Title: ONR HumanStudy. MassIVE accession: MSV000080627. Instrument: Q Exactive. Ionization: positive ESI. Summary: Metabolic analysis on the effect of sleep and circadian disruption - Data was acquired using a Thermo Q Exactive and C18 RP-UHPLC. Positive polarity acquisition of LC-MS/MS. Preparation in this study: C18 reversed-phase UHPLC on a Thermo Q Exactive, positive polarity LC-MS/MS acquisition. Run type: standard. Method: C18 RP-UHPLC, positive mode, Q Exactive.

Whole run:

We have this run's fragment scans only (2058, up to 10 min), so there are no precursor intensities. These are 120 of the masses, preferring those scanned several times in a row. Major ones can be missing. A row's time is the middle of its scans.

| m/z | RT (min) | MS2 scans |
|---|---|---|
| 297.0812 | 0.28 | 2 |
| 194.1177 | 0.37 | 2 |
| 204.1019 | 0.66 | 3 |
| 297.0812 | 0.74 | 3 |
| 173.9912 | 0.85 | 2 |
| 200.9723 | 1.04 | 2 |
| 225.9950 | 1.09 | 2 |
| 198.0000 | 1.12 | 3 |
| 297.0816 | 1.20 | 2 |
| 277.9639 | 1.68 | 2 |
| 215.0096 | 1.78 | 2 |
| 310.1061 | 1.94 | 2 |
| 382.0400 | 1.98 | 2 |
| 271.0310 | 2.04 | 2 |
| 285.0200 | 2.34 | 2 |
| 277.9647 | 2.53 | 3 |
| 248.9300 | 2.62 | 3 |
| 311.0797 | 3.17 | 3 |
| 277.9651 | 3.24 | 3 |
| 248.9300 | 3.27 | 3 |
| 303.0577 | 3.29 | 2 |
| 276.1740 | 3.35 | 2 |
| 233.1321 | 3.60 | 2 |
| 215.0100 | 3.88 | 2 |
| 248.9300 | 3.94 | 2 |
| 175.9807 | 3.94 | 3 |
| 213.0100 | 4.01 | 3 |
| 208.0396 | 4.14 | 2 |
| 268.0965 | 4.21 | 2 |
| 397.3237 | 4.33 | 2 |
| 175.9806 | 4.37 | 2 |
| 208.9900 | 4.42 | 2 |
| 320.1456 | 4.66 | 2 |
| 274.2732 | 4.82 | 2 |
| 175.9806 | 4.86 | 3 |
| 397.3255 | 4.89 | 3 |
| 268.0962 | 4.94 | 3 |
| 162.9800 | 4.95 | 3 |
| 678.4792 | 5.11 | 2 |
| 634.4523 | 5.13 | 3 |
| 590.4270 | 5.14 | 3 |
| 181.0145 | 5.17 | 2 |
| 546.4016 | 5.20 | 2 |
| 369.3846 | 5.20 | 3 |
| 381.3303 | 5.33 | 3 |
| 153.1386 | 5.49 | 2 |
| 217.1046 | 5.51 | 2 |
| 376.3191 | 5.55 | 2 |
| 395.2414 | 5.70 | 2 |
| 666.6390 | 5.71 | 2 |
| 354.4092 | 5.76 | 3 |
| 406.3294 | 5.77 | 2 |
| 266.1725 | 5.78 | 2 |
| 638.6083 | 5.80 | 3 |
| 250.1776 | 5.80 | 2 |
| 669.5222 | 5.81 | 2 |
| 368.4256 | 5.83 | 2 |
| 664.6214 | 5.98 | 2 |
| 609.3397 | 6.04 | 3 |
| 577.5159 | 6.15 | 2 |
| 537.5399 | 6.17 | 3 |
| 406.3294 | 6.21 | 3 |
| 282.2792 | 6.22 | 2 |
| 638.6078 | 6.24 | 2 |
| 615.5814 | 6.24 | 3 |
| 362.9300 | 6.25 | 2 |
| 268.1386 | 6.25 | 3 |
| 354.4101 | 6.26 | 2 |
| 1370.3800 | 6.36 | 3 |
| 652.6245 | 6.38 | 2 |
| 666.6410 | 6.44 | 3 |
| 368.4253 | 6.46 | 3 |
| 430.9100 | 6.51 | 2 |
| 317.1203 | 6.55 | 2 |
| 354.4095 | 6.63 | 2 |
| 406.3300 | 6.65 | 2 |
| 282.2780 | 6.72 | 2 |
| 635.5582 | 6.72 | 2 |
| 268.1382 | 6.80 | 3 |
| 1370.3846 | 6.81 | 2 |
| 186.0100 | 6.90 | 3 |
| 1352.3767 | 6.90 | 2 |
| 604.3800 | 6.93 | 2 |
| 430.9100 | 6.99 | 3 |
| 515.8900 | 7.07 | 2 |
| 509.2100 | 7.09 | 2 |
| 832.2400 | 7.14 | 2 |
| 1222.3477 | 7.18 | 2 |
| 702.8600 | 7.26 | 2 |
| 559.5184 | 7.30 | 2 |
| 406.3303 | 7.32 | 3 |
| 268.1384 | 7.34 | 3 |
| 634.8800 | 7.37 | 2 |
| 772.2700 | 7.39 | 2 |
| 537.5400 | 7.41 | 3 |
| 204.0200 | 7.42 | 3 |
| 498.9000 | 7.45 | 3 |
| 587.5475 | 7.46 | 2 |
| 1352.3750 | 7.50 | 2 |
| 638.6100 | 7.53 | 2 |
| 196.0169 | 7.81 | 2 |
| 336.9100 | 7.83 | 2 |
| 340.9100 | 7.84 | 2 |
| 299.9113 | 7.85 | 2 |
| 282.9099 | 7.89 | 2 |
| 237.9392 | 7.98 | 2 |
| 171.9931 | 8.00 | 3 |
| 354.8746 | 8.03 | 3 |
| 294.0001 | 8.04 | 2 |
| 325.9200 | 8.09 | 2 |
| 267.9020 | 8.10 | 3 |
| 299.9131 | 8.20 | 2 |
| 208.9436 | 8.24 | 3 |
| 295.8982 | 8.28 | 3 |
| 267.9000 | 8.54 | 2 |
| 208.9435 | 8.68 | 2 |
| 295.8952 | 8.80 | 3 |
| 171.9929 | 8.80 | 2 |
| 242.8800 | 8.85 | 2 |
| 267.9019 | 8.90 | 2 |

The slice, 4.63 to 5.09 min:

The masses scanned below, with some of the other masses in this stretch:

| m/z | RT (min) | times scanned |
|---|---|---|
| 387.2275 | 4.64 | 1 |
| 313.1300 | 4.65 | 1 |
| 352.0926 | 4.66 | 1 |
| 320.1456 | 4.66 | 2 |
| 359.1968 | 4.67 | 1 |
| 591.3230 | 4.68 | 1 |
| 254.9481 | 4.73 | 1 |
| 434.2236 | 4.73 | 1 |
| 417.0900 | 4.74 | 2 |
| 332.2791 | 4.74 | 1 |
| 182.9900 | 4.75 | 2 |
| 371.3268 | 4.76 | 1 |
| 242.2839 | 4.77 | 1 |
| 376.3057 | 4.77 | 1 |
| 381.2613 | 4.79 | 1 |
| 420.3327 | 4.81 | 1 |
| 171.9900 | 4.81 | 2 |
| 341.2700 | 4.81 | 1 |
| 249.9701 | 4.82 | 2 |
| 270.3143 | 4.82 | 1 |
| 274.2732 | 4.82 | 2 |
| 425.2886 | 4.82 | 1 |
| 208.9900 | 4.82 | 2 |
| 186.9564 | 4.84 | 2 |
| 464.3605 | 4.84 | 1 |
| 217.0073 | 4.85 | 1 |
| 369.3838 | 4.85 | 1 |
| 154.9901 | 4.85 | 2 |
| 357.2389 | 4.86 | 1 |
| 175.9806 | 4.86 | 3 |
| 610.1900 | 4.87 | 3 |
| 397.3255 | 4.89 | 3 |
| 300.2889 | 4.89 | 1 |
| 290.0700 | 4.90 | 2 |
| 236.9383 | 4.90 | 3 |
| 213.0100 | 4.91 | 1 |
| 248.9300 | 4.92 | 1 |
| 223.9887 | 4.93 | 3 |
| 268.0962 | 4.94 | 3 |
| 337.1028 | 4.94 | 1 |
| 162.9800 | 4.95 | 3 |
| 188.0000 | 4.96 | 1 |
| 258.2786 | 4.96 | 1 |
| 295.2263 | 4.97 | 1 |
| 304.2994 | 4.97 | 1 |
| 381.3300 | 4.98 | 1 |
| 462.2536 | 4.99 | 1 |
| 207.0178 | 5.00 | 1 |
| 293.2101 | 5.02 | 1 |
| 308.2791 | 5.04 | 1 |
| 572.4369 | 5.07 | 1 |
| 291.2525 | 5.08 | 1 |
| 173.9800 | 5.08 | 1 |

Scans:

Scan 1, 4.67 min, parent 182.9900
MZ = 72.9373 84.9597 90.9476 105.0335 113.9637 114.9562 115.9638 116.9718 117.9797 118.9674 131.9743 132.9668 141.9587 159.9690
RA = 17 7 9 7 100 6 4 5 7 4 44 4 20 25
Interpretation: Likely inorganic or metal-containing ion.

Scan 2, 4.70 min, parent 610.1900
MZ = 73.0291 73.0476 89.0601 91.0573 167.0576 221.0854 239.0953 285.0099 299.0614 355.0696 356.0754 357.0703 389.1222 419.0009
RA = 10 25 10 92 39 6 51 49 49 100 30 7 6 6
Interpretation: Likely siloxane background ion.

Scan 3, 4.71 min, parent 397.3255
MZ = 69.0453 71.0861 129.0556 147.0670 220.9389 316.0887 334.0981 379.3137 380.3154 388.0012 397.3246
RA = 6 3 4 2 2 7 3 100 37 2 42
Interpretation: Mass differences fit H2O to 379.3137.

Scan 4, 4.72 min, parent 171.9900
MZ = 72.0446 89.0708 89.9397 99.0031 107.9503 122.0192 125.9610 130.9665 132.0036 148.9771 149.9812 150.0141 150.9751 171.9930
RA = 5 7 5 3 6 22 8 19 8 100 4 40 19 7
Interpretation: Likely iron adduct ion: FeC2H9N2O2Na+.

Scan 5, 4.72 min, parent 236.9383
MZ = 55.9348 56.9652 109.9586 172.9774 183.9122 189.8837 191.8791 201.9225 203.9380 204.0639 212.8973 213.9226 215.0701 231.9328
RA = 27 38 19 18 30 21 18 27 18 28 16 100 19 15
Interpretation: Likely inorganic or metal-containing ion.

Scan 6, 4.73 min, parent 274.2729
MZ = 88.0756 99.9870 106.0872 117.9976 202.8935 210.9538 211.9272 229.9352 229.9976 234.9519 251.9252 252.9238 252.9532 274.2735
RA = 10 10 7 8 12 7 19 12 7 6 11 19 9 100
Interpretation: Composition C16H36NO2+; not identified further.

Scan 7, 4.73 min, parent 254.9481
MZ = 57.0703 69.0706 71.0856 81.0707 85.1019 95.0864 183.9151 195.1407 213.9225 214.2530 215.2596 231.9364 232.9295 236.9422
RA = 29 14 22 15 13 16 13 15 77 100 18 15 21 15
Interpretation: Likely inorganic or metal-containing ion. A better scan would help confirm this.

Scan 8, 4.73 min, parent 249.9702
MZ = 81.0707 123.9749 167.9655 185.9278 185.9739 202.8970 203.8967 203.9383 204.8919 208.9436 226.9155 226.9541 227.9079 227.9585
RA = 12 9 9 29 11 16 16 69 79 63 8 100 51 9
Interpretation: Likely inorganic or metal-containing ion.

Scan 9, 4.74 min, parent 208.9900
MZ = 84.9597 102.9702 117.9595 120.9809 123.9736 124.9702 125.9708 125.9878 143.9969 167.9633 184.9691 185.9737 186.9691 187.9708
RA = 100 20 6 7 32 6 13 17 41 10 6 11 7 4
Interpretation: Likely inorganic or metal-containing ion.

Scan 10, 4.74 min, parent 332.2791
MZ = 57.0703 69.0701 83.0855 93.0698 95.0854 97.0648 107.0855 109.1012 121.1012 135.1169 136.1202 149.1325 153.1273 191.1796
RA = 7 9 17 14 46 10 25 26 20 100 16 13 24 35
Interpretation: C18H38NO4+; most likely C18H34O4 as [M+NH4]+. No structure assigned.
Peak formulas, by exact mass:
153.1273 C10H17O+
149.1325 C11H17+
135.1169 C10H15+
121.1012 C9H13+
109.1012 C8H13+
107.0855 C8H11+
97.0648 C6H9O+
95.0854 C7H11+
93.0698 C7H9+
83.0855 C6H11+
69.0701 C5H9+
57.0703 C4H9+
Chance of each structure for C18H34O4 [M+NH4]+:
CC(C)CC(C)(C#CC(C)(CC(C)C)OCCO)OCCO: 0.29
none of these: 0.71

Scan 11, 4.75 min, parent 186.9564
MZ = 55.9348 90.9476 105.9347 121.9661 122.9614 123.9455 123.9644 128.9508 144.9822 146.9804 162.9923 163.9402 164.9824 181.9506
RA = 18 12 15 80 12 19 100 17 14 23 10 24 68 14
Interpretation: Likely inorganic or metal-containing ion.

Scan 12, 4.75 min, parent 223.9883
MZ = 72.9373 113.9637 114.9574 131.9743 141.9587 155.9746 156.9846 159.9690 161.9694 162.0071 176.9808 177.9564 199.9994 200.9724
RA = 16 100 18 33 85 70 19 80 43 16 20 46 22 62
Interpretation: Likely inorganic or metal-containing ion.

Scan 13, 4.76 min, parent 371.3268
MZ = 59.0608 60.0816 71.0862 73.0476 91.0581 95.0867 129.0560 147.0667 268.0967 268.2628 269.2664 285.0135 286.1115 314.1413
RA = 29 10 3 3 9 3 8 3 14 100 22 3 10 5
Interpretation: Composition C21H43N2O3+; not identified further. A better scan would help confirm this.
Peak formulas, by exact mass:
268.2628 C17H34NO+ (loss of C4H9NO2)
60.0816 C3H10N+
59.0608 C2H7N2+

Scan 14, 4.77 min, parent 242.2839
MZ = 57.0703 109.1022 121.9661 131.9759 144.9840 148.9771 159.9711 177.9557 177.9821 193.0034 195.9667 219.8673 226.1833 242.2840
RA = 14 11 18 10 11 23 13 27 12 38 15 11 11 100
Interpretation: Tentative composition C16H36N+. Much of the strong signal is not assigned to this ion.

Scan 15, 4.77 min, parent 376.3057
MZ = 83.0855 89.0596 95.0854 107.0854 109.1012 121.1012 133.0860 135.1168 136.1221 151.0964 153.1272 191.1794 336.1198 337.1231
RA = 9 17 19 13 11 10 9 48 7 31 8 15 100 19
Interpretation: C20H42NO5+; most likely C20H38O5 as [M+NH4]+. No structure assigned.
Peak formulas, by exact mass:
191.1794 C14H23+
153.1272 C10H17O+
151.0964 C6H15O4+
135.1168 C10H15+
121.1012 C9H13+
109.1012 C8H13+
107.0854 C8H11+
95.0854 C7H11+
83.0855 C6H11+

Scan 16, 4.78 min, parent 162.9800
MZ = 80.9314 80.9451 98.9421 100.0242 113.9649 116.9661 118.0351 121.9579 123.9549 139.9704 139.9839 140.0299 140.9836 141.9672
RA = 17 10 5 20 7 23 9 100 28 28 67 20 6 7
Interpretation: Likely inorganic or metal-containing ion.

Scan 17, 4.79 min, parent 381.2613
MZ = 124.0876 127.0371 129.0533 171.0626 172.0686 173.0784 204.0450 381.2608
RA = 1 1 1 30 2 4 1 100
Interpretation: Elutes with scan 15, and together they fit one molecule, C20H38O5, as [M+NH4]+ there and [M+Na]+ here. The ion is then C20H38NaO5+.
Peak formulas, by exact mass:
381.2608 C20H38NaO5+ (precursor)
173.0784 C6H14NaO4+
171.0626 C6H12NaO4+

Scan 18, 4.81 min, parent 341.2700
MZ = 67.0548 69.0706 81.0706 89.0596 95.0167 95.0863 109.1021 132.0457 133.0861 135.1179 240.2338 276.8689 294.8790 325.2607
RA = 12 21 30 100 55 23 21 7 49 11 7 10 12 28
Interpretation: Composition C20H37O4+; not identified further. A better scan would help confirm this.
Peak formulas, by exact mass:
135.1179 C10H15+
109.1021 C8H13+
95.0863 C7H11+
81.0706 C6H9+
69.0706 C5H9+
67.0548 C5H7+

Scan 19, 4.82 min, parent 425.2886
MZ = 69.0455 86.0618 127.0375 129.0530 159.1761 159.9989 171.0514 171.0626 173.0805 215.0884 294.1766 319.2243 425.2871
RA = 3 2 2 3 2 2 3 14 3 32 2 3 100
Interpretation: C22H42NaO6+; most likely C22H42O6 as [M+Na]+. No structure assigned.
Peak formulas, by exact mass:
425.2871 C22H42NaO6+ (precursor)
319.2243 C18H32NaO3+ (loss of C4H10O3)
215.0884 C8H16NaO5+
173.0805 C8H13O4+
171.0626 C6H12NaO4+
129.0530 C4H10NaO3+
127.0375 C4H8NaO3+

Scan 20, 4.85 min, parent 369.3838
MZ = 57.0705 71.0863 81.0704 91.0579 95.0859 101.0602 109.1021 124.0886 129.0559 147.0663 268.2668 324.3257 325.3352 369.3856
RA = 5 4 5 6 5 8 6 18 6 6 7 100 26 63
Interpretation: C23H49N2O+; most likely C23H48N2O as [M+H]+. No structure assigned. Class: Fatty Acyls.
Peak formulas, by exact mass:
369.3856 C23H49N2O+ (precursor)
324.3257 C21H42NO+ (loss of C2H7N)
109.1021 C8H13+
95.0859 C7H11+
81.0704 C6H9+
71.0863 C5H11+
57.0705 C4H9+
Chance of each structure for C23H48N2O [M+H]+:
Stearamidopropyl dimethylamine, CCCCCCCCCCCCCCCCCC(=O)NCCCN(C)C: 0.53
none of these: 0.47

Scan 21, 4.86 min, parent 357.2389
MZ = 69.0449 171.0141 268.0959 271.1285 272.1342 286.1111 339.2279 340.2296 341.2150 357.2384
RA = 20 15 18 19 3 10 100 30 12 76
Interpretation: Mass differences fit H2O to 339.2279.

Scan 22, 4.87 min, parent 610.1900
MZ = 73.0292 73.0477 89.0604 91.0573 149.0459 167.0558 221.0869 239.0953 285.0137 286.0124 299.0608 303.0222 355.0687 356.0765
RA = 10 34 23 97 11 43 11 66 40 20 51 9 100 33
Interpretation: Likely siloxane background ion.

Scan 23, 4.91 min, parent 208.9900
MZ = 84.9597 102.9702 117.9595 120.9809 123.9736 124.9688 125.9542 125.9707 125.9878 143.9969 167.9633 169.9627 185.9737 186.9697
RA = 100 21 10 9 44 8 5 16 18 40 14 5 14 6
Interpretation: Likely inorganic or metal-containing ion.

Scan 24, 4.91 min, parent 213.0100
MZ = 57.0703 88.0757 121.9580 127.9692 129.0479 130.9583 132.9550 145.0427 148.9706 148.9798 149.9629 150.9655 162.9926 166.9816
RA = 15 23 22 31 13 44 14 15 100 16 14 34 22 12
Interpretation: Likely inorganic or metal-containing ion.

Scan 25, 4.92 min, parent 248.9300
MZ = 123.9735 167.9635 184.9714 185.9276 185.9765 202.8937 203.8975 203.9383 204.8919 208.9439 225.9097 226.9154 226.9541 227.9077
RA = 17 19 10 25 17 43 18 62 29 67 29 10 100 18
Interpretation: Likely inorganic or metal-containing ion.

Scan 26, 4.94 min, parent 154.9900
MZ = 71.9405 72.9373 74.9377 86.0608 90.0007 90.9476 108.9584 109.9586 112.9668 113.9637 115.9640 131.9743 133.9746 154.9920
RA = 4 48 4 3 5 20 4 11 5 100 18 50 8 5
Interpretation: Likely inorganic or metal-containing ion.

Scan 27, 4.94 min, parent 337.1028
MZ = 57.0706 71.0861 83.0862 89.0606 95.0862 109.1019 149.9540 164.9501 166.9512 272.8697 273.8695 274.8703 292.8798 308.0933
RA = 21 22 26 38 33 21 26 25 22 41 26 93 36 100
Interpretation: Unknown.

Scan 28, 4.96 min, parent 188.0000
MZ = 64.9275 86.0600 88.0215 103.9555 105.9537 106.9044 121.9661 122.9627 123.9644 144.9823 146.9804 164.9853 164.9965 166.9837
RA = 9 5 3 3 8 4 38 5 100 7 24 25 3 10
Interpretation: Likely inorganic or metal-containing ion.

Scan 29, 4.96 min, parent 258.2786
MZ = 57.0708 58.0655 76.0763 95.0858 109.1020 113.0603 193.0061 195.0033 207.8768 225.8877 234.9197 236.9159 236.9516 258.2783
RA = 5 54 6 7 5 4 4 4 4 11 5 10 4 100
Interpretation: Tentative composition C16H36NO+.
Peak formulas, by exact mass:
258.2783 C16H36NO+ (precursor)
109.1020 C8H13+
95.0858 C7H11+
76.0763 C3H10NO+ (loss of C13H26)
58.0655 C3H8N+
57.0708 C4H9+
Chance of each structure for C16H35NO [M+H]+:
1-(tridecylamino)propan-2-ol, CCCCCCCCCCCCCNCC(C)O: 0.11
1-(6-methyldodecan-6-ylamino)propan-2-ol, CCCCCCC(C)(CCCCC)NCC(C)O: 0.03
none of these: 0.86

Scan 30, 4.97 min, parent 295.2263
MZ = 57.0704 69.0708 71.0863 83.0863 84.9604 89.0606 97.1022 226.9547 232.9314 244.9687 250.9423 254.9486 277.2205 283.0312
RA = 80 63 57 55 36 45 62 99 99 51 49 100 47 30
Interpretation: Tentative composition C18H31O3+. Much of the strong signal is not assigned to this ion.

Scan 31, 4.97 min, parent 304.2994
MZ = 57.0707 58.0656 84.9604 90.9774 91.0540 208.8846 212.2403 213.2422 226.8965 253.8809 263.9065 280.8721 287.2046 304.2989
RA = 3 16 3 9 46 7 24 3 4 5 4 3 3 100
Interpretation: Benzododecinium, CCCCCCCCCCCC[N+](C)(C)Cc1ccccc1 or a close isomer (C21H38N, [M]+). Class: Benzene and substituted derivatives. A better scan would help confirm this.
Peak formulas, by exact mass:
304.2989 C21H38N+ (precursor)
91.0540 C7H7+
58.0656 C3H8N+
57.0707 C4H9+

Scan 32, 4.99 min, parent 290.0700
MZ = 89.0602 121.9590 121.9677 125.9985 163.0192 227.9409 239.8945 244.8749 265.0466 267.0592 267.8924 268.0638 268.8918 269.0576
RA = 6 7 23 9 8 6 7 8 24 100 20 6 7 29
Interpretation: No annotation.

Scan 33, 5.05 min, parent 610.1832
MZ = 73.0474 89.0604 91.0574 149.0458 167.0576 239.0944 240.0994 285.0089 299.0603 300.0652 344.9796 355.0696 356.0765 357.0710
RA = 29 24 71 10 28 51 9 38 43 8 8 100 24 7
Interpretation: Likely siloxane background ion.

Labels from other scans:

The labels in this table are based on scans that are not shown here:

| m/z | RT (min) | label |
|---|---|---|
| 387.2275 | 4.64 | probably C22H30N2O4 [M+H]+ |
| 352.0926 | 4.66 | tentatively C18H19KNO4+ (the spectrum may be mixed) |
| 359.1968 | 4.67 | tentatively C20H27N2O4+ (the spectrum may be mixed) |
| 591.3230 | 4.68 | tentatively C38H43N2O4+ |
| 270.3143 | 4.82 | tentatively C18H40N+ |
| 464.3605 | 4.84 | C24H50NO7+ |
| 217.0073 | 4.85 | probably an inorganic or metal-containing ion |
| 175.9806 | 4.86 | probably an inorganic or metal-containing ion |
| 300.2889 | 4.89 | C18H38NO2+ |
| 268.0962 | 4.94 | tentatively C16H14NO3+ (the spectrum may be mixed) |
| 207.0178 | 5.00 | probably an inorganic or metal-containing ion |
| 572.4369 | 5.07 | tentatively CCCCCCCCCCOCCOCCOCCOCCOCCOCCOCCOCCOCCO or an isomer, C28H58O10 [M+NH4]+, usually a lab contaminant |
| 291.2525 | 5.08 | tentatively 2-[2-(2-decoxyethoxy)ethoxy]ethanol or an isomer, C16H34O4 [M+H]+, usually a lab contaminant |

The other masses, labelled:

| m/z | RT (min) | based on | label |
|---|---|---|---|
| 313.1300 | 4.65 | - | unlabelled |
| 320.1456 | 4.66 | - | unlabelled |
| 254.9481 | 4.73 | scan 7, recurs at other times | probably an inorganic or metal-containing ion (perhaps background, or a peak's tail) |
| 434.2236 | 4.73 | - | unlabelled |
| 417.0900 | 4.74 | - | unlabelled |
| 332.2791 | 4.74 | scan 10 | probably C18H34O4 [M+NH4]+ |
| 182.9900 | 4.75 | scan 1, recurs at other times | probably an inorganic or metal-containing ion (perhaps background, or a peak's tail) |
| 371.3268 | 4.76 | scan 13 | probably C21H43N2O3+ |
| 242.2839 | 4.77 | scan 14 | tentatively C16H36N+ (the spectrum may be mixed) |
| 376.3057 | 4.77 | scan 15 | probably C20H38O5 [M+NH4]+ |
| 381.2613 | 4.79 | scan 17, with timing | probably [M+Na]+ of the molecule that gives 376.3057 (C20H38O5) |
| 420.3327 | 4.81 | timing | probably [M+NH4]+ of the molecule that gives 425.2886 (C22H42O6) |
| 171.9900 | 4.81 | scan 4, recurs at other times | probably an iron adduct ion (perhaps background, or a peak's tail) |
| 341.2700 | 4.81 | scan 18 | probably C20H37O4+ |
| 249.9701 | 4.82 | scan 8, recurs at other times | probably an inorganic or metal-containing ion (perhaps background, or a peak's tail) |
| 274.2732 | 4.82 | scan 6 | probably C16H36NO2+ |
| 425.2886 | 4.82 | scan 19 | probably C22H42O6 [M+Na]+ |
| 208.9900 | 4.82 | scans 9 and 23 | probably an inorganic or metal-containing ion |
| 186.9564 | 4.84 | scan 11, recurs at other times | probably an inorganic or metal-containing ion (perhaps background, or a peak's tail) |
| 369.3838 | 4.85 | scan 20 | probably C23H48N2O [M+H]+ |
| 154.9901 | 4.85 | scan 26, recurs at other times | probably an inorganic or metal-containing ion (perhaps background, or a peak's tail) |
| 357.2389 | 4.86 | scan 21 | unlabelled |
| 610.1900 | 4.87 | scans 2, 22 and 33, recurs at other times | probably a siloxane background ion (perhaps background, or a peak's tail) |
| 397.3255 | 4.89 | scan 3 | unlabelled |
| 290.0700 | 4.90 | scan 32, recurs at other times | unlabelled (perhaps background, or a peak's tail) |
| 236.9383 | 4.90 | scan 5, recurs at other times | probably an inorganic or metal-containing ion (perhaps background, or a peak's tail) |
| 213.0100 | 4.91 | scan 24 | probably an inorganic or metal-containing ion |
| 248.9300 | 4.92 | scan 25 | probably an inorganic or metal-containing ion |
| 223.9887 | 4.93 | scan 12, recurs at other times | probably an inorganic or metal-containing ion (perhaps background, or a peak's tail) |
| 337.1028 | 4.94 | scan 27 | unlabelled |
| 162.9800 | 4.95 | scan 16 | probably an inorganic or metal-containing ion |
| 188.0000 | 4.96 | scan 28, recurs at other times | probably an inorganic or metal-containing ion (perhaps background, or a peak's tail) |
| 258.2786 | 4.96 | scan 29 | tentatively C16H36NO+ |
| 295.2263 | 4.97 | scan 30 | tentatively C18H31O3+ (the spectrum may be mixed) |
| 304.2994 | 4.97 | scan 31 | likely Benzododecinium or an isomer, C21H38N [M]+, usually a lab contaminant |
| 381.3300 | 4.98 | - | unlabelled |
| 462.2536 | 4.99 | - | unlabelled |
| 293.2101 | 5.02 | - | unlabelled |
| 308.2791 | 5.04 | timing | probably [M+NH4]+ of the molecule that gives 291.2525 (tentatively 2-[2-(2-decoxyethoxy)ethoxy]ethanol or an isomer), usually a lab contaminant |
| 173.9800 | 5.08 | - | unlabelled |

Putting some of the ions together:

- At 4.77 min, 2 masses probably come from one molecule, C20H38O5: 376.3057 [M+NH4]+ and 381.2613 [M+Na]+.
- At 4.82 min, 2 masses probably come from one molecule, C22H42O6: 425.2886 [M+Na]+ and 420.3327 [M+NH4]+.
- At 5.08 min, 2 masses probably come from one molecule, tentatively 2-[2-(2-decoxyethoxy)ethoxy]ethanol or an isomer (C16H34O4), usually a lab contaminant: 291.2525 [M+H]+ and 308.2791 [M+NH4]+.